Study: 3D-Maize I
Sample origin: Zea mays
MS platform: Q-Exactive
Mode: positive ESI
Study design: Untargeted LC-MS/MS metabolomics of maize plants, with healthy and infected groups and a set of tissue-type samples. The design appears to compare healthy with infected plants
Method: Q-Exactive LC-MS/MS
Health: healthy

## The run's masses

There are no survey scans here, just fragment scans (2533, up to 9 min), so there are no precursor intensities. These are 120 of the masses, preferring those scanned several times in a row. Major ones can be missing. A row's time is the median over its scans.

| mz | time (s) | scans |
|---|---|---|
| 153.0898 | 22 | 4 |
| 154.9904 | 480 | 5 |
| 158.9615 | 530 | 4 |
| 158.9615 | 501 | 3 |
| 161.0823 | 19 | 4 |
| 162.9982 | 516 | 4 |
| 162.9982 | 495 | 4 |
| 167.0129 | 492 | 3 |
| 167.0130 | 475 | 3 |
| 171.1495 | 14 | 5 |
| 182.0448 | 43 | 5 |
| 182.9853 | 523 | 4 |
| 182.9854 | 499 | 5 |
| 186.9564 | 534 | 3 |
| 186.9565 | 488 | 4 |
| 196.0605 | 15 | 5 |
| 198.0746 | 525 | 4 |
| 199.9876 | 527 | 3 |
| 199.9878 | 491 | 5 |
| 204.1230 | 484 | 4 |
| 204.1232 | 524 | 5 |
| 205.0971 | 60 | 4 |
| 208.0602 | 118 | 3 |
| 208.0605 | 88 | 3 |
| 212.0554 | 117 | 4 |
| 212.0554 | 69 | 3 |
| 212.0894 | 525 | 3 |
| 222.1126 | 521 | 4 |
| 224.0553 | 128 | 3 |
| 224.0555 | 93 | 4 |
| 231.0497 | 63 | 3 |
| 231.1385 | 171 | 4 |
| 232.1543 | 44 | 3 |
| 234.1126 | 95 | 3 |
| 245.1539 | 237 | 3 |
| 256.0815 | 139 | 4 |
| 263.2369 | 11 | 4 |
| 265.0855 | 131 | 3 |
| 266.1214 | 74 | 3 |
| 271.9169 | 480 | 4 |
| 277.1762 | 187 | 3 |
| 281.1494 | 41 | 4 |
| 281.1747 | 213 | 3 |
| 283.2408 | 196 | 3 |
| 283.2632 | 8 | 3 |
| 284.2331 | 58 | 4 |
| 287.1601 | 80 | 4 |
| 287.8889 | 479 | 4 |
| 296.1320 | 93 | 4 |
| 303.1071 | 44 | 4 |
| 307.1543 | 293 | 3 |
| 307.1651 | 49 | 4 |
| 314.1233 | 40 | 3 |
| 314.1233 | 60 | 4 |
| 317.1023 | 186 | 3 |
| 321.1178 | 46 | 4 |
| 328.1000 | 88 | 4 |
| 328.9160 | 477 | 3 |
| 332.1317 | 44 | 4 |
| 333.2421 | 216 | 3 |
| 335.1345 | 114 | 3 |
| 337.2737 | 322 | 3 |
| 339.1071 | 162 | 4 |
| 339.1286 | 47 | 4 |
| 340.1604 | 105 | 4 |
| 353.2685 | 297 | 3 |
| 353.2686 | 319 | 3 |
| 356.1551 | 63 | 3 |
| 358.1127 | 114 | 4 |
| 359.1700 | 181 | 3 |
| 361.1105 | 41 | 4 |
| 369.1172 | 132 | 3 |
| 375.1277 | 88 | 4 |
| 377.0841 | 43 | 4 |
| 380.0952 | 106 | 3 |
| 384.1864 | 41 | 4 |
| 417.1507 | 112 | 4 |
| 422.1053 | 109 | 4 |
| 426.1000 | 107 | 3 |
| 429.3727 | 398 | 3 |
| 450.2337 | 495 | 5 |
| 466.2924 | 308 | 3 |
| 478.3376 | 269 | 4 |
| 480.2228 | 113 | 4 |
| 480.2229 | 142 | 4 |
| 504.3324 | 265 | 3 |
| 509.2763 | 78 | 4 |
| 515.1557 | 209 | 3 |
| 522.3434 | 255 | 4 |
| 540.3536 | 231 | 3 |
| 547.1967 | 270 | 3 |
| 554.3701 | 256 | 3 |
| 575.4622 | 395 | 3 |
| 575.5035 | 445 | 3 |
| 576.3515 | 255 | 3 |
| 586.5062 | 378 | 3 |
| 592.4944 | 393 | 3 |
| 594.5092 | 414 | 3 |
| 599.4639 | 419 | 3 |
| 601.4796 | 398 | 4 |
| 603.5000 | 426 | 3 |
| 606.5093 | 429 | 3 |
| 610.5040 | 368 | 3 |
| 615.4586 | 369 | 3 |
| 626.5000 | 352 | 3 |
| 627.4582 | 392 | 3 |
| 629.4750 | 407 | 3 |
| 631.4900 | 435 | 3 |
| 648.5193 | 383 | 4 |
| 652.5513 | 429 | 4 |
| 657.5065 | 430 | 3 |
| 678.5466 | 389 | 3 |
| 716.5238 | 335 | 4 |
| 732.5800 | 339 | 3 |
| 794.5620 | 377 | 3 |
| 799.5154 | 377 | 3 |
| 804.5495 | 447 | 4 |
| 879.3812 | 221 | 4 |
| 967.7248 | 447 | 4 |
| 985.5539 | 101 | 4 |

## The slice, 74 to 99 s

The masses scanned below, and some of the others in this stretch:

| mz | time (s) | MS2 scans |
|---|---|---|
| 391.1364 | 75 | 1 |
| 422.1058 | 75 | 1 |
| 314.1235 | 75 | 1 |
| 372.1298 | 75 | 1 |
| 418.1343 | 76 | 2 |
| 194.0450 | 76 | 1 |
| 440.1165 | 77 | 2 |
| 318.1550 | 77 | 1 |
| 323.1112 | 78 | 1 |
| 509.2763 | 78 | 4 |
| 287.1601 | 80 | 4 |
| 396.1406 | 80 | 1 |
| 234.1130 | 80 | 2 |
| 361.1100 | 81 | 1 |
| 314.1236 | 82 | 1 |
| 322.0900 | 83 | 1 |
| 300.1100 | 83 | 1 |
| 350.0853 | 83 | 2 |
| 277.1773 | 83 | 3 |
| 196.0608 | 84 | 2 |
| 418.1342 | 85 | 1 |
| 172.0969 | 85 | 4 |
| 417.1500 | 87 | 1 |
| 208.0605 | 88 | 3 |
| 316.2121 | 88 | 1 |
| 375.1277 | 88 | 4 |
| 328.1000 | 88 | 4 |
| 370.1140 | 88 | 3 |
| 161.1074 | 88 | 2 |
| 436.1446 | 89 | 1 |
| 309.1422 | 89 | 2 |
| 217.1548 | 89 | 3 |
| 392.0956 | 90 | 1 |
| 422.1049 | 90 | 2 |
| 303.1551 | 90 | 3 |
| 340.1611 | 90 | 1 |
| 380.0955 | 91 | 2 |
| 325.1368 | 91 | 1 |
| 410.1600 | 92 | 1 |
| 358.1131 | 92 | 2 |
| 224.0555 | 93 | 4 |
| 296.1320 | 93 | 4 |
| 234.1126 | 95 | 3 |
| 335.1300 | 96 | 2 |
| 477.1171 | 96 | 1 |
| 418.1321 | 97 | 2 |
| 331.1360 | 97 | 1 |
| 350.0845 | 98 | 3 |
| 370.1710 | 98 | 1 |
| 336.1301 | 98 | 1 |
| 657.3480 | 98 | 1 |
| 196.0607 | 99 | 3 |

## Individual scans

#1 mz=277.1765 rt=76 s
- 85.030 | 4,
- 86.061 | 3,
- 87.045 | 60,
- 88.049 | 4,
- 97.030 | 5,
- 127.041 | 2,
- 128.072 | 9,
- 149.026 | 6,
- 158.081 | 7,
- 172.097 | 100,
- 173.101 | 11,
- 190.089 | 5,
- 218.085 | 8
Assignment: Ion formula probably C12H25N2O5+. Confidence 0.90.
Fragment ions:
87.045: C4H7O2+
158.081: C7H12NO3+
172.097: C8H14NO3+

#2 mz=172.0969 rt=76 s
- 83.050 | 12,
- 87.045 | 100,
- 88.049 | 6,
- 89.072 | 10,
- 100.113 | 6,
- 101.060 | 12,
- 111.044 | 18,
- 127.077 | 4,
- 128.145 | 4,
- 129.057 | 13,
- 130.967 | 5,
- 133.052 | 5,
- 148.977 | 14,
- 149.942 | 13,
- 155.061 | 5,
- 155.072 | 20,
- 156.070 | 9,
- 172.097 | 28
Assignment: Ion formula probably C8H14NO3+. A better scan would help confirm this. Confidence 0.78.
Fragment ions:
83.050: C5H7O+
87.045: C4H7O2+
100.113: C6H14N+
101.060: C5H9O2+
111.044: C6H7O2+
172.097: C8H14NO3+ precursor

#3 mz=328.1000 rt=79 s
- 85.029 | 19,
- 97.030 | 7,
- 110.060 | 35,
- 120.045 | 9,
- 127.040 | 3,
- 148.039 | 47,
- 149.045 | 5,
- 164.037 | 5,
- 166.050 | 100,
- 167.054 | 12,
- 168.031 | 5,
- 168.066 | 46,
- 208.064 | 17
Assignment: Small ions: 110.060 C6H8NO+, 85.029 C4H5O2+. No confident formula. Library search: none.

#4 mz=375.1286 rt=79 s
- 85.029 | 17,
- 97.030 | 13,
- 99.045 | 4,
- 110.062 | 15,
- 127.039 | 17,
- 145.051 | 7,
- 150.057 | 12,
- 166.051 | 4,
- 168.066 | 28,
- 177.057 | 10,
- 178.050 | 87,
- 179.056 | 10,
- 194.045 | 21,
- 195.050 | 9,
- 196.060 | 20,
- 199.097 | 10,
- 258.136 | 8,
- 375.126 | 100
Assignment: Mass differences fit C6H8O6 to 199.097. Small ions: 127.039 C6H7O3+, 85.029 C4H5O2+. No confident formula. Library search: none.

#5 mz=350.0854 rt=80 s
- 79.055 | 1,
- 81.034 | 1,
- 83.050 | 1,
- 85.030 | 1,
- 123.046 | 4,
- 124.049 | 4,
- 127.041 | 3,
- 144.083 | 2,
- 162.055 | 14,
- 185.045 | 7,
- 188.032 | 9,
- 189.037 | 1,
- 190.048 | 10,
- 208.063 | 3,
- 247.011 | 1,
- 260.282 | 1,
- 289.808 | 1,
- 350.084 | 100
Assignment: Mass differences fit C6H10O5 to 188.032. Small ions: 81.034 C5H5O+. No confident formula. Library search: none.

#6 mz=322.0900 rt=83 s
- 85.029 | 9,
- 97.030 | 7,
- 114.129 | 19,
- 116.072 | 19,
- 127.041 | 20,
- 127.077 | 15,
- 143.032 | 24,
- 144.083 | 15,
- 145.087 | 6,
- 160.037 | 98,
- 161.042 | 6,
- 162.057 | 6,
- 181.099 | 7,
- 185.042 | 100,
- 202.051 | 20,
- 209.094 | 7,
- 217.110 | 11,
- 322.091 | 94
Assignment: C13H17NNaO7+; most likely C13H17NO7 as [M+Na]+. No structure assigned. Confidence 0.93.
Candidates for C13H17NO7 [M+Na]+, with the chance of each:
anthraniloyl-O-glucose, Nc1ccccc1C(=O)OC1OC(CO)C(O)C(O)C1O, p=0.36
O=C(O)c1ccccc1NC1OC(CO)C(O)C(O)C1O, p=0.07
none of these, p=0.57
Fragment ions:
85.029: C4H5O2+
143.032: C4H8NaO4+
160.037: C7H7NNaO2+
185.042: C6H10NaO5+
202.051: C11H8NO3+
322.091: C13H17NNaO7+ precursor

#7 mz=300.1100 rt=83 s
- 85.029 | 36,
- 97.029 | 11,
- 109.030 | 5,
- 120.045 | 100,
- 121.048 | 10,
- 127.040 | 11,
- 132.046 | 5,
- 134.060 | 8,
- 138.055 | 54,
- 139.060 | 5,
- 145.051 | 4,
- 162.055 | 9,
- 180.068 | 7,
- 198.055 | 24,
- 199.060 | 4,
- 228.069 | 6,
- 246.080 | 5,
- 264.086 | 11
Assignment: Small ions: 127.040 C6H7O3+, 97.029 C5H5O2+, 85.029 C4H5O2+. Tentative formulas, best first: C12H19N3O4P+ 0.08. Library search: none.

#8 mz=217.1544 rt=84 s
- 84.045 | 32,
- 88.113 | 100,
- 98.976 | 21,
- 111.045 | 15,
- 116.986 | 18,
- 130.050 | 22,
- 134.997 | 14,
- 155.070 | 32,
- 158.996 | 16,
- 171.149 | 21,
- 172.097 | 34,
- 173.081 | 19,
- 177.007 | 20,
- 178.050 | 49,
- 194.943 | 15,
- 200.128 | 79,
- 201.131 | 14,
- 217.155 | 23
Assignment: C10H21N2O3+; most likely C10H20N2O3 as [M+H]+. No structure assigned. Confidence 0.99. Likely class: Carboxylic acids and derivatives.
Candidates for C10H20N2O3 [M+H]+, with the chance of each:
2-amino-5-oxo-5-(pentylamino)pentanoic acid, CCCCCNC(=O)CCC(N)C(=O)O, p=0.12
CC(C)CCNC(=O)CCC(N)C(=O)O (in silico), p=0.05
none of these, p=0.83
Fragment ions:
84.045: C4H6NO+
88.113: C5H14N+
111.045: C6H7O2+
130.050: C5H8NO3+
171.149: C9H19N2O+
172.097: C8H14NO3+
200.128: C10H18NO3+
217.155: C10H21N2O3+ precursor

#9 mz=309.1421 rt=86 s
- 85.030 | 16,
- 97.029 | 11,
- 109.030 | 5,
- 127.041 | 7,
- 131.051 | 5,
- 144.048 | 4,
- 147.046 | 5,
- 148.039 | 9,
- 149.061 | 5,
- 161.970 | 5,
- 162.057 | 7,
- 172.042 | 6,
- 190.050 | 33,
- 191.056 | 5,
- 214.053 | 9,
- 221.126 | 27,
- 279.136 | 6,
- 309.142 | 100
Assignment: Ion formula C13H22N2NaO5+; adduct and structure open. This ion alone may not settle the call.

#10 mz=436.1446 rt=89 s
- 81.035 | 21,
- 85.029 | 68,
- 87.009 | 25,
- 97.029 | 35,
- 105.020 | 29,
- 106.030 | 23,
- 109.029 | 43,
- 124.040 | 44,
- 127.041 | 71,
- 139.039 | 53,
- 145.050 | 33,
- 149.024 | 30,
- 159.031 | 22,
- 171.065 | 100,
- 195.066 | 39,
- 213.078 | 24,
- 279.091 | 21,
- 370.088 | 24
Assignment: Ion formula C17H26NO12+; adduct and structure open. Confidence 0.99. Likely class: Organooxygen compounds.
Fragment ions:
85.029: C4H5O2+
97.029: C5H5O2+
109.029: C6H5O2+
139.039: C7H7O3+
145.050: C6H9O4+
149.024: C8H5O3+
159.031: C9H5NO2+•
171.065: C8H11O4+
195.066: C10H11O4+
213.078: C13H11NO2+•
370.088: C16H18O10+•

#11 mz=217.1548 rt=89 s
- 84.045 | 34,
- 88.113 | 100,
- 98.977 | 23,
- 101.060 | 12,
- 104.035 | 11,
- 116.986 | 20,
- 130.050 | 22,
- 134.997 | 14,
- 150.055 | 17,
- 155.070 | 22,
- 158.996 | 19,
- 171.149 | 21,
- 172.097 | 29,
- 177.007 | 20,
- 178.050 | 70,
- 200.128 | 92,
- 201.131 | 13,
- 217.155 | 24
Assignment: C10H21N2O3+; most likely C10H20N2O3 as [M+H]+. No structure assigned. Confidence 0.99. Likely class: Carboxylic acids and derivatives.
Candidates for C10H20N2O3 [M+H]+, with the chance of each:
2-amino-5-oxo-5-(pentylamino)pentanoic acid, CCCCCNC(=O)CCC(N)C(=O)O, p=0.12
CC(C)CCNC(=O)CCC(N)C(=O)O (in silico), p=0.05
none of these, p=0.83
Fragment ions:
84.045: C4H6NO+
88.113: C5H14N+
101.060: C5H9O2+
104.035: C3H6NO3+
130.050: C5H8NO3+
171.149: C9H19N2O+
172.097: C8H14NO3+
200.128: C10H18NO3+
217.155: C10H21N2O3+ precursor

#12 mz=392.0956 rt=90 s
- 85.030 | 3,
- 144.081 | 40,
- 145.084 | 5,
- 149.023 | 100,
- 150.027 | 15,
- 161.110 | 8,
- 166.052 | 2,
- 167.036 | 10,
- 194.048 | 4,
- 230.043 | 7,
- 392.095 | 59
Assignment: C16H19NNaO9+; most likely C16H19NO9 as [M+Na]+. No structure assigned. This ion alone may not settle the call. Confidence 0.93.
Fragment ions:
144.081: C10H10N+
149.023: C8H5O3+
230.043: C10H9NNaO4+
392.095: C16H19NNaO9+ precursor

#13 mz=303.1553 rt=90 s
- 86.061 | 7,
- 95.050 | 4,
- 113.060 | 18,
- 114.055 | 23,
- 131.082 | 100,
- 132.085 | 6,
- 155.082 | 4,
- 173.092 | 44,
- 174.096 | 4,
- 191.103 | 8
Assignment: [M+H]+ of C13H22N2O6; best candidate, uncertain: CC(=O)NC(CCCN(O)C(=O)C=C(C)CCO)C(=O)O. Confidence 0.58.
Candidates for C13H22N2O6 [M+H]+, with the chance of each:
CC(=O)NC(CCCN(O)C(=O)C=C(C)CCO)C(=O)O, p=0.58
none of these, p=0.42
Fragment ions:
86.061: C4H8NO+
95.050: C6H7O+
113.060: C6H9O2+
114.055: C5H8NO2+
131.082: C5H11N2O2+
155.082: C7H11N2O2+
173.092: C7H13N2O3+
191.103: C7H15N2O4+

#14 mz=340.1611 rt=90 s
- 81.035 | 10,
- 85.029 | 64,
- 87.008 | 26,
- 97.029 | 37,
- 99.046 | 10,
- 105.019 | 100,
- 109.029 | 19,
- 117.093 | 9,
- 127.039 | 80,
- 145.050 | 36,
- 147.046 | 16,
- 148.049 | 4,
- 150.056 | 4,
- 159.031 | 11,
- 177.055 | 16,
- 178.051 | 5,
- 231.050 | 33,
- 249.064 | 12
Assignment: C13H26NO9+; most likely C13H22O9 as [M+NH4]+. No structure assigned. Confidence 0.97.
Candidates for C13H22O9 [M+NH4]+, with the chance of each:
CCCCOC1OC(COC(=O)CC(=O)O)C(O)C(O)C1O (in silico), p=0.11
CC(C)COC1OC(COC(=O)CC(=O)O)C(O)C(O)C1O (in silico), p=0.03
none of these, p=0.86
Fragment ions:
85.029: C4H5O2+
87.008: C3H3O3+
97.029: C5H5O2+
105.019: C3H5O4+
109.029: C6H5O2+
127.039: C6H7O3+
145.050: C6H9O4+
159.031: C9H5NO2+•
177.055: C10H9O3+
178.051: C9H8NO3+

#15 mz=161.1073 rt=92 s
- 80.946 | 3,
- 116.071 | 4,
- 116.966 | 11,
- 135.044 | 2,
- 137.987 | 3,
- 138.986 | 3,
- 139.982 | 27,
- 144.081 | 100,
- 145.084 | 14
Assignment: C10H13N2+; most likely C10H12N2 as [M+H]+. No structure assigned. Confidence 0.97. Likely class: Indoles and derivatives.
Candidates for C10H12N2 [M+H]+, with the chance of each:
Tryptamine, NCCc1c[nH]c2ccccc12, p=0.37
1-(1H-indol-3-yl)ethanamine, CC(N)c1c[nH]c2ccccc12, p=0.03
none of these, p=0.60
Fragment ions:
144.081: C10H10N+

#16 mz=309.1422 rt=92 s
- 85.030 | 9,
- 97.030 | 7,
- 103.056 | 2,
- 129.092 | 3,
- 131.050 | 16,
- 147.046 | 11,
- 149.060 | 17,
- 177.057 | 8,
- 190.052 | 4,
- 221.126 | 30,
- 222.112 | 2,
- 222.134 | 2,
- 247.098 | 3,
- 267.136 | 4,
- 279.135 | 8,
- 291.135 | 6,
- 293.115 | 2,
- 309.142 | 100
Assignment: C13H22N2NaO5+; most likely C13H22N2O5 as [M+Na]+. No structure assigned. Confidence 0.92. Likely class: Carboxylic acids and derivatives. This ion alone may not settle the call.
Fragment ions:
131.050: C9H7O+
149.060: C9H9O2+
221.126: C10H18N2NaO2+
222.112: C12H16NO3+
222.134: C9H20NO5+
267.136: C13H19N2O4+
309.142: C13H22N2NaO5+ precursor

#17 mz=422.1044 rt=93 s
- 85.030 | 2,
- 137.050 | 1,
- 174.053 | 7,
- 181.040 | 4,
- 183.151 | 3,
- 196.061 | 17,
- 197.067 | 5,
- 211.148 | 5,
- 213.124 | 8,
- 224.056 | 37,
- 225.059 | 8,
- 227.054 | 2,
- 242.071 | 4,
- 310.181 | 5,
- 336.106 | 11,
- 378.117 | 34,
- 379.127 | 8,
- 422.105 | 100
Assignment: C17H21NNaO10+; most likely C17H21NO10 as [M+Na]+. No structure assigned. A better scan would help confirm this. Confidence 0.88.
Fragment ions:
174.053: C8H9NNaO2+
196.061: C9H10NO4+
197.067: C6H13O7+
224.056: C10H10NO5+
227.054: C8H12NaO6+
336.106: C14H19NNaO7+
378.117: C16H21NNaO8+
422.105: C17H21NNaO10+ precursor

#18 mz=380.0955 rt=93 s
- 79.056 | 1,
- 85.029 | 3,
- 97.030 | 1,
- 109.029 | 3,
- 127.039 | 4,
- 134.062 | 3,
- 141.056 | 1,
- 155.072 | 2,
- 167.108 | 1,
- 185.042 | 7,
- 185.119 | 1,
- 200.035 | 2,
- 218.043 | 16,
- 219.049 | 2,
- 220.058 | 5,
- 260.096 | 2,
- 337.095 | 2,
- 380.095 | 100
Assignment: C15H19NNaO9+; most likely C15H19NO9 as [M+Na]+. No structure assigned. Confidence 0.77.
Candidates for C15H19NO9 [M+Na]+, with the chance of each:
cyclo-dopa 5-O-glucoside, O=C(O)C1Cc2cc(OC3OC(CO)C(O)C(O)C3O)c(O)cc2N1, p=0.04
COc1cc(C(=O)CN=O)ccc1OC1OC(CO)C(O)C(O)C1O, p=0.03
COc1cc(C=C[N+](=O)[O-])ccc1OC1OC(CO)C(O)C(O)C1O, p=0.03
none of these, p=0.90
Fragment ions:
85.029: C4H5O2+
109.029: C6H5O2+
127.039: C6H7O3+
155.072: C11H9N+•
185.042: C6H10NaO5+
200.035: C11H6NO3+
218.043: C9H9NNaO4+
219.049: C6H12NaO7+
220.058: C9H11NNaO4+
380.095: C15H19NNaO9+ precursor

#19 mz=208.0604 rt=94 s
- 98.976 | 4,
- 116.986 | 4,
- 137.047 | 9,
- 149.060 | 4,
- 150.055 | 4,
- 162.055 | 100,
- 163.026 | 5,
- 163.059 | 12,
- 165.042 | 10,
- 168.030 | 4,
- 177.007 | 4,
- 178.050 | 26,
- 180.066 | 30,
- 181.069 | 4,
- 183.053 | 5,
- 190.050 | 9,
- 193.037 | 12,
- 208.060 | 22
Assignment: Ion formula C10H10NO4+; adduct and structure open. Possibly formed in the source. Confidence 0.99.
Fragment ions:
149.060: C9H9O2+
150.055: C8H8NO2+
162.055: C9H8NO2+
178.050: C9H8NO3+
180.066: C9H10NO3+
190.050: C10H8NO3+
193.037: C9H7NO4+•
208.060: C10H10NO4+ precursor

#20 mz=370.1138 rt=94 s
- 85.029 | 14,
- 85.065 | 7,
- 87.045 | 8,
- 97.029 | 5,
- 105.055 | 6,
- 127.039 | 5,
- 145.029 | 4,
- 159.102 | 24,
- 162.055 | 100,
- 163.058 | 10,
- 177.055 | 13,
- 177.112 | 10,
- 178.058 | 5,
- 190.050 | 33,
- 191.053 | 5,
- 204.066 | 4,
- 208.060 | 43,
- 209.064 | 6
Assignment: Appears at about the same time as scan 12, and the two masses fit one molecule, C16H19NO9, as [M+Na]+ there and [M+H]+ here. So this ion is probably C16H20NO9+.
Candidates for C16H19NO9 [M+H]+, with the chance of each:
7-hydroxy-2-oxindole-3-acetic acid beta-glucoside, O=C(O)CC1C(=O)Nc2c(OC3OC(CO)C(O)C(O)C3O)cccc21, p=0.14
none of these, p=0.86
Fragment ions:
85.029: C4H5O2+
85.065: C5H9O+
87.045: C4H7O2+
97.029: C5H5O2+
105.055: C4H9O3+
127.039: C6H7O3+
145.029: C9H5O2+
159.102: C8H15O3+
162.055: C9H8NO2+
177.055: C10H9O3+
190.050: C10H8NO3+
204.066: C11H10NO3+
208.060: C10H10NO4+

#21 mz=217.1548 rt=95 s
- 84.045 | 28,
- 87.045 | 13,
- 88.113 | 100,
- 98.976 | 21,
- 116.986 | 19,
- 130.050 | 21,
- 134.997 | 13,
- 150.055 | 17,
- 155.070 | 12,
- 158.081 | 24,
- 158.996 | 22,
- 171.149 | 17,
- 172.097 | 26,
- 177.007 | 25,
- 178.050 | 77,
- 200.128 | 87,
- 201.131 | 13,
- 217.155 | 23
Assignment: C10H21N2O3+; most likely C10H20N2O3 as [M+H]+. No structure assigned. Confidence 0.99. Likely class: Carboxylic acids and derivatives.
Candidates for C10H20N2O3 [M+H]+, with the chance of each:
2-amino-5-oxo-5-(pentylamino)pentanoic acid, CCCCCNC(=O)CCC(N)C(=O)O, p=0.12
CC(C)CCNC(=O)CCC(N)C(=O)O (in silico), p=0.05
none of these, p=0.83
Fragment ions:
84.045: C4H6NO+
87.045: C4H7O2+
88.113: C5H14N+
130.050: C5H8NO3+
158.081: C7H12NO3+
171.149: C9H19N2O+
172.097: C8H14NO3+
200.128: C10H18NO3+
217.155: C10H21N2O3+ precursor

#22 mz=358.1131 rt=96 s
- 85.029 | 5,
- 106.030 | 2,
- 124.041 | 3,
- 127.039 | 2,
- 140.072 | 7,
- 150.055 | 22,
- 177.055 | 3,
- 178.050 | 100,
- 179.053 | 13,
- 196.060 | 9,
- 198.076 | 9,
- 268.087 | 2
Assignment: Appears at about the same time as scan 18, and together they fit one molecule, C15H19NO9, as [M+Na]+ there and [M+H]+ here. [M+H]+ of C15H19NO9; probably HMBOA + O-Hex, COc1ccc2c(c1)OC(OC1OC(CO)C(O)C(O)C1O)C(=O)N2 or a near isomer. Confidence 0.74.
Fragment ions:
85.029: C4H5O2+
150.055: C8H8NO2+
178.050: C9H8NO3+
196.060: C9H10NO4+
198.076: C9H12NO4+

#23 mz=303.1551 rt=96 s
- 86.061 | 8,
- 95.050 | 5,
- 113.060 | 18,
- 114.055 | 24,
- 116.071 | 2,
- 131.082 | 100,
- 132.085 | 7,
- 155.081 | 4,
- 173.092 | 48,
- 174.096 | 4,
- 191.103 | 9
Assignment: Likely CC(=O)NC(CCCN(O)C(=O)C=C(C)CCO)C(=O)O (C13H22N2O6, [M+H]+). Confidence 0.71.
Candidates for C13H22N2O6 [M+H]+, with the chance of each:
CC(=O)NC(CCCN(O)C(=O)C=C(C)CCO)C(=O)O, p=0.71
none of these, p=0.29
Fragment ions:
86.061: C4H8NO+
95.050: C6H7O+
113.060: C6H9O2+ (piece *C(=O)C=C(C)CCO)
114.055: C5H8NO2+
131.082: C5H11N2O2+
155.081: C7H11N2O2+
173.092: C7H13N2O3+
191.103: C7H15N2O4+ (piece *N(O)CCCC(NC(C)=O)C(=O)O)

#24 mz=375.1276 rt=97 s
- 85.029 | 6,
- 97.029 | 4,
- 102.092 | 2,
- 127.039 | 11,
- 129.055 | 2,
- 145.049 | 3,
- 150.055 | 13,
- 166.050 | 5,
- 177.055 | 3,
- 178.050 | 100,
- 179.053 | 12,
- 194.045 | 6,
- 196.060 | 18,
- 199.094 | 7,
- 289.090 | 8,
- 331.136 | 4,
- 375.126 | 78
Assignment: Ion formula probably C14H24NaO10+. A better scan would help confirm this. Some main peaks are unassigned, so the spectrum may be mixed.

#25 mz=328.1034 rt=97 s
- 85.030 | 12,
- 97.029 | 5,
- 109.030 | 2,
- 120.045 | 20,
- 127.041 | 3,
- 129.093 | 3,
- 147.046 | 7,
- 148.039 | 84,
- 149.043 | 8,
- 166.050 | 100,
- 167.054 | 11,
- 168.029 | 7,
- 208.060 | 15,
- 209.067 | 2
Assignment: C14H18NO8+; most likely C14H17NO8 as [M+H]+. No structure assigned. Confidence 0.95.
Fragment ions:
97.029: C5H5O2+
120.045: C7H6NO+
148.039: C8H6NO2+
166.050: C8H8NO3+
168.029: C7H6NO4+
208.060: C10H10NO4+

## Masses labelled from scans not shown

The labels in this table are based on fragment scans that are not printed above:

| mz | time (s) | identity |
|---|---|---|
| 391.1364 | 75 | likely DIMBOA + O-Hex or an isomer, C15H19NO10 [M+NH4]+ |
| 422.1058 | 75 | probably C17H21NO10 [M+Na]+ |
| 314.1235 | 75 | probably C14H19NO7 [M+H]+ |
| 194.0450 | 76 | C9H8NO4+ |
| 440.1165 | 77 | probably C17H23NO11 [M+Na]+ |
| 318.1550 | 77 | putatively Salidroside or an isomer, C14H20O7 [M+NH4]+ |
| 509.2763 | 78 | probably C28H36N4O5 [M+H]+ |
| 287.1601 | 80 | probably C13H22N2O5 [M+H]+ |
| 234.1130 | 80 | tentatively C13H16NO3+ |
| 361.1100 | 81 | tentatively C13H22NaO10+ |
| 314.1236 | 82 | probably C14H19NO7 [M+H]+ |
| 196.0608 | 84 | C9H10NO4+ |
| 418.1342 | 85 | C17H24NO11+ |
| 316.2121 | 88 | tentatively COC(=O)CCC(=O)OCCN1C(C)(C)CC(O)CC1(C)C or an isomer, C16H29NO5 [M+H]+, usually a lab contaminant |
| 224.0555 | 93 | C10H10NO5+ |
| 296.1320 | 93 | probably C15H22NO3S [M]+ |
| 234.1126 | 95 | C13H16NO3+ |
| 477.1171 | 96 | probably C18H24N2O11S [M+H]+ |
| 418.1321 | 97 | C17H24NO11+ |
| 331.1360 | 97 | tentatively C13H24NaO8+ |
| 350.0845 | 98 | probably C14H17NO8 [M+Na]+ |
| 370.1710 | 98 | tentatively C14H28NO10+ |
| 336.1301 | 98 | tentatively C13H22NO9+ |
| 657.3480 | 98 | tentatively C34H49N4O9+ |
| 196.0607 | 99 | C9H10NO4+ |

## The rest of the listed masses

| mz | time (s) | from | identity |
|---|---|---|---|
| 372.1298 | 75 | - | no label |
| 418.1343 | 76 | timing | probably [M+H]+ of the molecule that gives 440.1165 (C17H23NO11) |
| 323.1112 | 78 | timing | probably [M+Na]+ of the molecule that gives 318.1550 (putatively Salidroside or an isomer) |
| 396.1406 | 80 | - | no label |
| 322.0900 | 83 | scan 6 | probably C13H17NO7 [M+Na]+ |
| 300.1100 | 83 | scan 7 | no label |
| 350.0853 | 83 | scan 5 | no label |
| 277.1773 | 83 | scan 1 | tentatively C12H25N2O5+ |
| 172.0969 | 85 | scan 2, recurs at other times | tentatively C8H14NO3+ (perhaps background, or a peak's tail) |
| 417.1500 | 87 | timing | probably [M+NH4]+ of the molecule that gives 422.1049 (C17H21NO10) |
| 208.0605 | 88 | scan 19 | C10H10NO4+ |
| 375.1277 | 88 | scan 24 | tentatively C14H24NaO10+ (the spectrum may be mixed) |
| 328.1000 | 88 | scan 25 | probably C14H17NO8 [M+H]+ |
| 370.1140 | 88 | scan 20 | probably C16H19NO9 [M+H]+ |
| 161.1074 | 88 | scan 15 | probably C10H12N2 [M+H]+ |
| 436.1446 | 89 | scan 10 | C17H26NO12+ |
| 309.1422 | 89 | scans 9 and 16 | probably C13H22N2O5 [M+Na]+ |
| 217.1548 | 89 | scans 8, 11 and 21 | probably C10H20N2O3 [M+H]+ |
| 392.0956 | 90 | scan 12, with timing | probably [M+Na]+ of the molecule that gives 370.1140 (C16H19NO9) |
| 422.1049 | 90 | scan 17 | probably C17H21NO10 [M+Na]+ |
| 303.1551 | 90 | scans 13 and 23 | likely CC(=O)NC(CCCN(O)C(=O)C=C(C)CCO)C(=O)O, C13H22N2O6 [M+H]+ |
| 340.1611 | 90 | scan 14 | probably C13H22O9 [M+NH4]+ |
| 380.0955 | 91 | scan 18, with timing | probably [M+Na]+ of the molecule that gives 358.1131 (likely HMBOA + O-Hex or an isomer) |
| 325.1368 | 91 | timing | probably [M+Na]+ of the molecule that gives 303.1551 (likely CC(=O)NC(CCCN(O)C(=O)C=C(C)CCO)C(=O)O) |
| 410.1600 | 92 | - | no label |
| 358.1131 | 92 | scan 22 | likely HMBOA + O-Hex or an isomer, C15H19NO9 [M+H]+ |
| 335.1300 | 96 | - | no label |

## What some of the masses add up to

- At 77 s, 2 masses probably come from one molecule, C17H23NO11: 440.1165 [M+Na]+ and 418.1343 [M+H]+.
- At 77 s, 2 masses probably come from one molecule, putatively Salidroside or an isomer (C14H20O7): 318.1550 [M+NH4]+ and 323.1112 [M+Na]+.
- At 88 s, 2 masses probably come from one molecule, C16H19NO9: 370.1140 [M+H]+ and 392.0956 [M+Na]+.
- At 90 s, 2 masses probably come from one molecule, C17H21NO10: 422.1049 [M+Na]+ and 417.1500 [M+NH4]+.
- At 90 s, 2 masses probably come from one molecule, likely CC(=O)NC(CCCN(O)C(=O)C=C(C)CCO)C(=O)O (C13H22N2O6): 303.1551 [M+H]+ and 325.1368 [M+Na]+.
- At 92 s, 2 masses probably come from one molecule, likely HMBOA + O-Hex or an isomer (C15H19NO9): 358.1131 [M+H]+ and 380.0955 [M+Na]+.